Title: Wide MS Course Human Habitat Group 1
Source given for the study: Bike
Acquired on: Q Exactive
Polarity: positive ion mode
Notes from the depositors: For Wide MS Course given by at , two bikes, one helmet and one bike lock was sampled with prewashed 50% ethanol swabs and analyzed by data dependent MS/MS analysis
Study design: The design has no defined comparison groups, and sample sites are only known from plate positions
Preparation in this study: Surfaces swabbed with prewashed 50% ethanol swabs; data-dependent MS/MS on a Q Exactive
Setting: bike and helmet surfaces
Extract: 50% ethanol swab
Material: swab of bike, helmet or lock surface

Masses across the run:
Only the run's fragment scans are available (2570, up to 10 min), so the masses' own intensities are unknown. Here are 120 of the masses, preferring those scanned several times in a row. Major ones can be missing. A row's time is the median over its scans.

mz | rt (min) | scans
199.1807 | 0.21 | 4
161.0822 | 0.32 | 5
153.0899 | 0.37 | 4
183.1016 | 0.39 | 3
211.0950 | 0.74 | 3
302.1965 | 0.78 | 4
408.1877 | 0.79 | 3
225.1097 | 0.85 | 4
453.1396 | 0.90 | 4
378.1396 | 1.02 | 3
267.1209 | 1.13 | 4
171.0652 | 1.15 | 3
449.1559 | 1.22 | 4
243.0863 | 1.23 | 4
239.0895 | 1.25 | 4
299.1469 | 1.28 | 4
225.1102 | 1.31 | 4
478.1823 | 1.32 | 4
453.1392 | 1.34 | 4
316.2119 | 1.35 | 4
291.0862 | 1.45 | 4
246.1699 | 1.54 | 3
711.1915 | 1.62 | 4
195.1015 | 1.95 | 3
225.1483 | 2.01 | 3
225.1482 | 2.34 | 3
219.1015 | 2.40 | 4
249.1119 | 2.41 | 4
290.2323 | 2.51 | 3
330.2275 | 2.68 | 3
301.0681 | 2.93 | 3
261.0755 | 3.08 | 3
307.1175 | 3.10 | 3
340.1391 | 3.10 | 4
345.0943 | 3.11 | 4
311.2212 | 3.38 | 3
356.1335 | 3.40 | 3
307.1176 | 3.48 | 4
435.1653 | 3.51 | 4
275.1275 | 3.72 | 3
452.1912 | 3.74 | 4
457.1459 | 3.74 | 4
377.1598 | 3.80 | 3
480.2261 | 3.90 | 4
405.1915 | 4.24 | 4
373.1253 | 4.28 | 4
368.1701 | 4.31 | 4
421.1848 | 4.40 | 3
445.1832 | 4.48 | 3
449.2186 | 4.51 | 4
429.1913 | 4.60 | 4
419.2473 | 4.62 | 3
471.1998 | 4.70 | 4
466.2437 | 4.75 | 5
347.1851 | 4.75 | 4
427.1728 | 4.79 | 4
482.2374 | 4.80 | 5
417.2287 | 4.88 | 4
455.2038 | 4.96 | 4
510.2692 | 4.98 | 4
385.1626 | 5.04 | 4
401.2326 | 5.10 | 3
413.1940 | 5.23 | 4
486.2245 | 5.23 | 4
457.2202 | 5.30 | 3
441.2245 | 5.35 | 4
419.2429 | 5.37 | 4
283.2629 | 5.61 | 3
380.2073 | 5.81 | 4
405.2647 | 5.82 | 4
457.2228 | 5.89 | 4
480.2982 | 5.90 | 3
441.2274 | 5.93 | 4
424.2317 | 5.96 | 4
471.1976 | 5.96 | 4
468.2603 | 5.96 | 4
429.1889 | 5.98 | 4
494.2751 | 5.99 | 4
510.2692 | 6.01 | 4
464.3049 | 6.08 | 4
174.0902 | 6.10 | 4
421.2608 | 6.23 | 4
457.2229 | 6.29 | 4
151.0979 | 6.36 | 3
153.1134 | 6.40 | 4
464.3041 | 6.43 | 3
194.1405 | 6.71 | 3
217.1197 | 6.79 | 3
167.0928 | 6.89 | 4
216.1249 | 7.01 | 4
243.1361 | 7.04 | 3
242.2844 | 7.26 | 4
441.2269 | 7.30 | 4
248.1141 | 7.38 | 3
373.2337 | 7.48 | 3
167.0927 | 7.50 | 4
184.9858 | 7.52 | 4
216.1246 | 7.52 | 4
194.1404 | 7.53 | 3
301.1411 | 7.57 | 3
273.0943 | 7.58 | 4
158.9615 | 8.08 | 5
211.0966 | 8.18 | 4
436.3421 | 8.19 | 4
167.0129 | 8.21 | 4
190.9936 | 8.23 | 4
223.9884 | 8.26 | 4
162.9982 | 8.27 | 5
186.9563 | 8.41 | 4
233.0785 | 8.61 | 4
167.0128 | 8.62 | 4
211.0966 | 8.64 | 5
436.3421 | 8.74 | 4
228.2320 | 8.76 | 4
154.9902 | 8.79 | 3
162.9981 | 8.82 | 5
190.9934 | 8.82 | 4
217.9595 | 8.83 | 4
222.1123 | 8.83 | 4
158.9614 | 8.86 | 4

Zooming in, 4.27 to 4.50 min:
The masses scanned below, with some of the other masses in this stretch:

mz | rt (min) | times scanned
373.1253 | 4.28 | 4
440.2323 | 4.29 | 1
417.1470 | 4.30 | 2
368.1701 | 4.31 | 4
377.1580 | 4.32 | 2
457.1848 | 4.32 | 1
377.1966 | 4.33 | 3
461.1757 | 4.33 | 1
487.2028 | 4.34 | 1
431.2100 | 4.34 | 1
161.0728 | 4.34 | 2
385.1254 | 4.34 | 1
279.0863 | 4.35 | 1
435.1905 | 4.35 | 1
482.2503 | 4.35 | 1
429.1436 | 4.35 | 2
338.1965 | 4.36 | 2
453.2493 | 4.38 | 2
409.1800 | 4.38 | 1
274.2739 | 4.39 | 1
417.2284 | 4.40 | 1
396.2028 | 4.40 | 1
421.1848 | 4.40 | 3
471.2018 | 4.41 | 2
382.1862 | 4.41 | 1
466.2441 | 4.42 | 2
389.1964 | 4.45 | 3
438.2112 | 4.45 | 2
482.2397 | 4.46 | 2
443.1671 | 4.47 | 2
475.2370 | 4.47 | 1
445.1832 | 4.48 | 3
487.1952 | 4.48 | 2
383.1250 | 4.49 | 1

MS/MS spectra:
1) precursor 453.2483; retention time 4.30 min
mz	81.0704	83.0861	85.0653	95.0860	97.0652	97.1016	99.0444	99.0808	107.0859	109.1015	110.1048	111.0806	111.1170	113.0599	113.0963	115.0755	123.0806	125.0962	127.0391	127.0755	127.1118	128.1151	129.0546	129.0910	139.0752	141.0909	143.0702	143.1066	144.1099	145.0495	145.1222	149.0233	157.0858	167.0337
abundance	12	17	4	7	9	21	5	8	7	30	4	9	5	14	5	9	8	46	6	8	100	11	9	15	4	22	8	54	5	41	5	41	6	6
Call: Best ion formula, uncertain: C24H37O8+. This ion alone may not settle the call.
Fragment ions: 81.0704: C6H9+ | 83.0861: C6H11+ | 85.0653: C5H9O+ | 95.0860: C7H11+ | 97.0652: C6H9O+ | 97.1016: C7H13+ | 99.0444: C5H7O2+ | 99.0808: C6H11O+ | 107.0859: C8H11+ | 109.1015: C8H13+ | 111.0806: C7H11O+ | 111.1170: C8H15+ | 113.0599: C6H9O2+ | 113.0963: C7H13O+ | 115.0755: C6H11O2+ | 127.0391: C6H7O3+ | 127.0755: C7H11O2+ | 127.1118: C8H15O+ | 129.0546: C6H9O3+ | 129.0910: C7H13O2+ | 139.0752: C8H11O2+ | 141.0909: C8H13O2+ | 143.0702: C7H11O3+ | 143.1066: C8H15O2+ | 145.0495: C6H9O4+ | 145.1222: C8H17O2+ | 157.0858: C8H13O3+ | 167.0337: C8H7O4+

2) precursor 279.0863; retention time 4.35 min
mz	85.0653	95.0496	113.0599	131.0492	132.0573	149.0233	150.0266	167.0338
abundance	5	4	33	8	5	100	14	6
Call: Best ion formula, uncertain: C14H15O6+.
Fragment ions: 85.0653: C5H9O+ | 95.0496: C6H7O+ | 113.0599: C6H9O2+ | 131.0492: C9H7O+ | 167.0338: C8H7O4+

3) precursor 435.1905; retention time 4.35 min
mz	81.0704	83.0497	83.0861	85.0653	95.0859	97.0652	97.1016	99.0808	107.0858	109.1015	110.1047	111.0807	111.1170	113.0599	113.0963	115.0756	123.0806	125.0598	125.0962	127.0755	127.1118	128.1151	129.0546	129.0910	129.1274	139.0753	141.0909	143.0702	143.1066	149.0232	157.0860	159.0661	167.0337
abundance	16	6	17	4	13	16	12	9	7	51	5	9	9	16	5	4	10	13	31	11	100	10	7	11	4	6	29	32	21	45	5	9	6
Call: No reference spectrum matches. Formula candidates: C16H37O9P2+ 0.55; C17H31N4O7S+ 0.17; C25H27N2O5+ 0.14. Top candidate: [M+H]+ of C16H36O9P2. Assuming C16H37O9P2+: peaks explained: 167.0337 C8H7O4+, 159.0661 C7H11O4+, 157.0860 C8H13O3+, 143.1066 C8H15O2+, 143.0702 C7H11O3+, 141.0909 C8H13O2+, 139.0753 C8H11O2+, 129.1274 C8H17O+, 129.0910 C7H13O2+, 129.0546 C6H9O3+, 127.1118 C8H15O+, 127.0755 C7H11O2+, 125.0598 C7H9O2+, 115.0756 C6H11O2+, 113.0963 C7H13O+, 113.0599 C6H9O2+, 111.1170 C8H15+, 111.0807 C7H11O+, 109.1015 C8H13+, 107.0858 C8H11+, 99.0808 C6H11O+, 97.1016 C7H13+, 97.0652 C6H9O+, 95.0859 C7H11+, 85.0653 C5H9O+, 83.0861 C6H11+, 83.0497 C5H7O+, 81.0704 C6H9+.

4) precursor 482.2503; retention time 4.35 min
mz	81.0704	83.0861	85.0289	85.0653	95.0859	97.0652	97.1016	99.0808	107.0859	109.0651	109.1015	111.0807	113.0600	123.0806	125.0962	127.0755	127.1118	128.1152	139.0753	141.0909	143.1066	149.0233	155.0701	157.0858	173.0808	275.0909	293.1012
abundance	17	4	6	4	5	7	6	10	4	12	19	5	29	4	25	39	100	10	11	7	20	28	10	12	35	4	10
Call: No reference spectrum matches. Formula candidates: C21H41NO9P+ 0.35; C23H36N3O8+ 0.12. Low-mass fragments fit 157.0858 C8H13O3+, 143.1066 C8H15O2+, 141.0909 C8H13O2+, 127.1118 C8H15O+, 127.0755 C7H11O2+, 113.0600 C6H9O2+, 111.0807 C7H11O+, 109.1015 C8H13+, 109.0651 C7H9O+, 99.0808 C6H11O+, 97.1016 C7H13+, 97.0652 C6H9O+, 95.0859 C7H11+, 85.0289 C4H5O2+, 81.0704 C6H9+.

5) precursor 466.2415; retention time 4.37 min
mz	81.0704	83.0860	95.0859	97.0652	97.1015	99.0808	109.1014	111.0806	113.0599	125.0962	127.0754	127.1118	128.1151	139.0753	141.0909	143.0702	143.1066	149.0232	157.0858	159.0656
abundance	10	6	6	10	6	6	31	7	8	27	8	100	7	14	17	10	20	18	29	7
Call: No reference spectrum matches. Formula candidates: C24H36NO8+ 0.18. Low-mass fragments fit 157.0858 C8H13O3+, 143.1066 C8H15O2+, 143.0702 C7H11O3+, 127.1118 C8H15O+, 127.0754 C7H11O2+, 113.0599 C6H9O2+, 111.0806 C7H11O+, 109.1014 C8H13+, 99.0808 C6H11O+, 97.1015 C7H13+, 97.0652 C6H9O+, 95.0859 C7H11+, 83.0860 C6H11+, 81.0704 C6H9+.

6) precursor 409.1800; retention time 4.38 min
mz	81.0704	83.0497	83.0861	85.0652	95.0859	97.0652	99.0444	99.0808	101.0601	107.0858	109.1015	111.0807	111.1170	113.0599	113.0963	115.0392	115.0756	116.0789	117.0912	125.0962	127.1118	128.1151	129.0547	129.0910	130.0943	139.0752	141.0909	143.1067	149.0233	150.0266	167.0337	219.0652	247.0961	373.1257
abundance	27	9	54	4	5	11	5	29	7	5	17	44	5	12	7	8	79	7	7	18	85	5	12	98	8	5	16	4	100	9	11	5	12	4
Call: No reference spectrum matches. Formula candidates: C28H25O3+ 0.72. Assuming C28H25O3+: assigned product ions: 143.1067 C8H15O2+, 141.0909 C8H13O2+, 139.0752 C8H11O2+, 129.0910 C7H13O2+, 129.0547 C6H9O3+, 127.1118 C8H15O+, 117.0912 C6H13O2+, 115.0756 C6H11O2+, 115.0392 C5H7O3+, 113.0963 C7H13O+, 113.0599 C6H9O2+, 111.1170 C8H15+, 111.0807 C7H11O+, 109.1015 C8H13+, 107.0858 C8H11+, 101.0601 C5H9O2+, 99.0808 C6H11O+, 99.0444 C5H7O2+, 97.0652 C6H9O+, 95.0859 C7H11+, 85.0652 C5H9O+, 83.0861 C6H11+, 83.0497 C5H7O+, 81.0704 C6H9+.

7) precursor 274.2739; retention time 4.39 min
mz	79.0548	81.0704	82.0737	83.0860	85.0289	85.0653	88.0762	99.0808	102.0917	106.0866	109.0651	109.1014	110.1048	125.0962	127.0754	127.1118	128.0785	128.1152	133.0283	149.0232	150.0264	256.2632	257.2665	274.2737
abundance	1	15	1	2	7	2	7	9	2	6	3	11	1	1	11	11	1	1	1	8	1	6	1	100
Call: Composition C16H36NO2+; not identified further.
Fragment ions: 79.0548: C6H7+ | 81.0704: C6H9+ | 83.0860: C6H11+ | 85.0653: C5H9O+ | 99.0808: C6H11O+ | 109.1014: C8H13+ | 127.1118: C8H15O+ | 256.2632: C16H34NO+ loss of H2O | 274.2737: C16H36NO2+ (precursor)

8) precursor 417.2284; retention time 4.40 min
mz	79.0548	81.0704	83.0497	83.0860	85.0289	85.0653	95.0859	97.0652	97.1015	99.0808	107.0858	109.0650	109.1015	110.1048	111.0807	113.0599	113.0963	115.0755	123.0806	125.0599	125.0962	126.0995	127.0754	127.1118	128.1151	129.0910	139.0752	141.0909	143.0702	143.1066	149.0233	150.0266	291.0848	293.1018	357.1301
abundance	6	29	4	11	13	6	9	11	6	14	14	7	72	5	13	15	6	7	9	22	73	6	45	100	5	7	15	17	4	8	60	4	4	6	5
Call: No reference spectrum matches. Formula candidates: C24H33O6+ 0.33. Low-mass fragments fit 143.1066 C8H15O2+, 141.0909 C8H13O2+, 129.0910 C7H13O2+, 127.1118 C8H15O+, 127.0754 C7H11O2+, 125.0599 C7H9O2+, 115.0755 C6H11O2+, 113.0963 C7H13O+, 113.0599 C6H9O2+, 111.0807 C7H11O+, 109.1015 C8H13+, 109.0650 C7H9O+, 107.0858 C8H11+, 99.0808 C6H11O+, 97.1015 C7H13+, 97.0652 C6H9O+, 95.0859 C7H11+, 85.0653 C5H9O+, 85.0289 C4H5O2+, 83.0860 C6H11+, 81.0704 C6H9+, 79.0548 C6H7+.

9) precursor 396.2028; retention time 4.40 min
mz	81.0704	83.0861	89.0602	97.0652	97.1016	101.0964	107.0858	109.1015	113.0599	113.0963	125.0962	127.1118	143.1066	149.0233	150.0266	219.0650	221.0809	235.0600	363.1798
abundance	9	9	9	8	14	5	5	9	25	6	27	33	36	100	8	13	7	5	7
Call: Ion C20H30NO7+, likely [M+NH4]+ of C20H26O7; structure open.
Fragment ions: 81.0704: C6H9+ | 83.0861: C6H11+ | 89.0602: C4H9O2+ | 97.0652: C6H9O+ | 97.1016: C7H13+ | 101.0964: C6H13O+ | 107.0858: C8H11+ | 109.1015: C8H13+ | 113.0599: C6H9O2+ | 113.0963: C7H13O+ | 127.1118: C8H15O+ | 143.1066: C8H15O2+ | 219.0650: C12H11O4+ | 221.0809: C12H13O4+ | 235.0600: C12H11O5+

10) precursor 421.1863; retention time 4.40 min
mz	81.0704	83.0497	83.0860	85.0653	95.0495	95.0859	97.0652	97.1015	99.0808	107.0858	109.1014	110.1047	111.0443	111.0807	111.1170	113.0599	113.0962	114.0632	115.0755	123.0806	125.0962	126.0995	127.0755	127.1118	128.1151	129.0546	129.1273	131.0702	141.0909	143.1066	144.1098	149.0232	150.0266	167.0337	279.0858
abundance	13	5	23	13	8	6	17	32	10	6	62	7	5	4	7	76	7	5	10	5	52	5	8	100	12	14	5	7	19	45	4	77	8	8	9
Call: Best ion formula, uncertain: C22H29O8+.
Fragment ions: 81.0704: C6H9+ | 83.0497: C5H7O+ | 83.0860: C6H11+ | 85.0653: C5H9O+ | 95.0495: C6H7O+ | 95.0859: C7H11+ | 97.0652: C6H9O+ | 97.1015: C7H13+ | 99.0808: C6H11O+ | 107.0858: C8H11+ | 109.1014: C8H13+ | 111.0443: C6H7O2+ | 111.0807: C7H11O+ | 111.1170: C8H15+ | 113.0599: C6H9O2+ | 113.0962: C7H13O+ | 115.0755: C6H11O2+ | 127.0755: C7H11O2+ | 127.1118: C8H15O+ | 129.0546: C6H9O3+ | 129.1273: C8H17O+ | 131.0702: C6H11O3+ | 141.0909: C8H13O2+ | 143.1066: C8H15O2+ | 167.0337: C8H7O4+ | 279.0858: C14H15O6+

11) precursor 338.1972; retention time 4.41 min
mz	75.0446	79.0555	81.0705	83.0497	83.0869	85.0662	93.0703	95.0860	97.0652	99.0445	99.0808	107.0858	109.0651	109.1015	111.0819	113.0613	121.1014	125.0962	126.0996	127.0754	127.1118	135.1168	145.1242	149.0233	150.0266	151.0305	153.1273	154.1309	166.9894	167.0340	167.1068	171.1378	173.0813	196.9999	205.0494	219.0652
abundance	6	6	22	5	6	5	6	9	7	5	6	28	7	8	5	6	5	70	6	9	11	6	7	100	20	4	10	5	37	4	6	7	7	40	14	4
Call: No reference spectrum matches. Formula: undetermined. Low-mass fragments fit 153.1273 C10H17O+, 135.1168 C10H15+, 127.1118 C8H15O+, 127.0754 C7H11O2+, 109.1015 C8H13+, 109.0651 C7H9O+, 107.0858 C8H11+, 99.0808 C6H11O+, 97.0652 C6H9O+, 95.0860 C7H11+, 93.0703 C7H9+, 83.0497 C5H7O+, 81.0705 C6H9+, 75.0446 C3H7O2+.

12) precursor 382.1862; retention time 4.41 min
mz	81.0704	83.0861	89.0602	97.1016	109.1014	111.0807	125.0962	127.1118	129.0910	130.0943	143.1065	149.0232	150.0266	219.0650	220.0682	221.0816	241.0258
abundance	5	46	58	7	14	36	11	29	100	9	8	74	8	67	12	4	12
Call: Best ion formula, uncertain: C19H28NO7+.
Fragment ions: 81.0704: C6H9+ | 83.0861: C6H11+ | 89.0602: C4H9O2+ | 97.1016: C7H13+ | 109.1014: C8H13+ | 111.0807: C7H11O+ | 127.1118: C8H15O+ | 129.0910: C7H13O2+ | 143.1065: C8H15O2+ | 219.0650: C12H11O4+ | 221.0816: C12H13O4+

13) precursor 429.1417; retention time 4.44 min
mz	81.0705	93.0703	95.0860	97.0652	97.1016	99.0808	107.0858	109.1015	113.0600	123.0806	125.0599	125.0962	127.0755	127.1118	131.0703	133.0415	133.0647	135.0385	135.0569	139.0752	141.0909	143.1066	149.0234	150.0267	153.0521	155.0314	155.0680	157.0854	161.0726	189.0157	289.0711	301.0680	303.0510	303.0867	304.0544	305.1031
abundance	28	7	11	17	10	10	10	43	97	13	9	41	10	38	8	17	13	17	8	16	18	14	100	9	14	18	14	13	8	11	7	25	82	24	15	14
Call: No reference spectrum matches. Formula: undetermined. Low-mass fragments fit 143.1066 C8H15O2+, 141.0909 C8H13O2+, 131.0703 C6H11O3+, 127.1118 C8H15O+, 127.0755 C7H11O2+, 125.0599 C7H9O2+, 113.0600 C6H9O2+, 109.1015 C8H13+, 107.0858 C8H11+, 99.0808 C6H11O+, 97.1016 C7H13+, 97.0652 C6H9O+, 95.0860 C7H11+, 93.0703 C7H9+, 81.0705 C6H9+.

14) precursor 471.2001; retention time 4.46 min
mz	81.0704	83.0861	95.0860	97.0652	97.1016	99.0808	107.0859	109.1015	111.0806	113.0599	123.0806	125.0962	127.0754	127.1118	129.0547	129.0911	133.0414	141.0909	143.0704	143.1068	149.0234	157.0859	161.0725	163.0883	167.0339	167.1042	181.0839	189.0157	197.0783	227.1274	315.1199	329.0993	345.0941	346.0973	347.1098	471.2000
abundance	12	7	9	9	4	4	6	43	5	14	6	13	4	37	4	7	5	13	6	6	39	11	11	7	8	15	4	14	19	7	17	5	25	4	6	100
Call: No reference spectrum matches. Formula: undetermined. Low-mass fragments fit 157.0859 C8H13O3+, 143.1068 C8H15O2+, 143.0704 C7H11O3+, 141.0909 C8H13O2+, 129.0911 C7H13O2+, 129.0547 C6H9O3+, 127.1118 C8H15O+, 127.0754 C7H11O2+, 113.0599 C6H9O2+, 111.0806 C7H11O+, 109.1015 C8H13+, 107.0859 C8H11+, 99.0808 C6H11O+, 97.1016 C7H13+, 97.0652 C6H9O+, 95.0860 C7H11+, 83.0861 C6H11+, 81.0704 C6H9+.

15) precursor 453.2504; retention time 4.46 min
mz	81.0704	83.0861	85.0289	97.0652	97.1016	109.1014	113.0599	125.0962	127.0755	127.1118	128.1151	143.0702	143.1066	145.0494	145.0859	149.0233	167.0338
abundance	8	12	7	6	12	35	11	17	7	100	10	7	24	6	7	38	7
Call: Best ion formula, uncertain: C24H37O8+. This ion alone may not settle the call.
Fragment ions: 81.0704: C6H9+ | 83.0861: C6H11+ | 85.0289: C4H5O2+ | 97.0652: C6H9O+ | 97.1016: C7H13+ | 109.1014: C8H13+ | 113.0599: C6H9O2+ | 127.0755: C7H11O2+ | 127.1118: C8H15O+ | 143.0702: C7H11O3+ | 143.1066: C8H15O2+ | 145.0494: C6H9O4+ | 145.0859: C7H13O3+ | 167.0338: C8H7O4+

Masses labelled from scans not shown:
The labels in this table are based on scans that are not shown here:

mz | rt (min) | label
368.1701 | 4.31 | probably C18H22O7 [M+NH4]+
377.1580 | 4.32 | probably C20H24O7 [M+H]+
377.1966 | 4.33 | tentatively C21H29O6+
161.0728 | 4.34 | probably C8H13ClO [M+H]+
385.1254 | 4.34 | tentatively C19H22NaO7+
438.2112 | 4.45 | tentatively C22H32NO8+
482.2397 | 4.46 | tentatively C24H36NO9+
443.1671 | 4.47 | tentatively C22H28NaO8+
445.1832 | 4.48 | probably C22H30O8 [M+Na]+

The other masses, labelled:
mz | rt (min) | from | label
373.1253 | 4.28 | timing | probably [M+Na]+ of the molecule that gives 368.1701 (C18H22O7)
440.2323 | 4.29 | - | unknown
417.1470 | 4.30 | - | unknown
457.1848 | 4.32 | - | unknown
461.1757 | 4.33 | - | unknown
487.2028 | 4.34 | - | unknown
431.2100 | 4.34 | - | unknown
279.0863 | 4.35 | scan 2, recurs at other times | tentatively C14H15O6+ (perhaps background, or a peak's tail)
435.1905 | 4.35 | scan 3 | unknown
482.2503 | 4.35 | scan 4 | unknown
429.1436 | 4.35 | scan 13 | unknown
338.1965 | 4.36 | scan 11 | unknown
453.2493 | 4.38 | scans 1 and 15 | tentatively C24H37O8+
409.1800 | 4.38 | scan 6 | unknown
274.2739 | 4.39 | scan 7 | C16H36NO2+
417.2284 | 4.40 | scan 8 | unknown
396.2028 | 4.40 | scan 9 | probably C20H26O7 [M+NH4]+
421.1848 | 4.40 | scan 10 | tentatively C22H29O8+
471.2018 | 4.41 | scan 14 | unknown
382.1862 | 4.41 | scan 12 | tentatively C19H28NO7+
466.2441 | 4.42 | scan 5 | unknown
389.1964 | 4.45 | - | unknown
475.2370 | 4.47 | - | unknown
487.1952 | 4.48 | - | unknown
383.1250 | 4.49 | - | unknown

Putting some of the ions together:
- At 4.31 min, 2 masses probably come from one molecule, C18H22O7: 368.1701 [M+NH4]+ and 373.1253 [M+Na]+.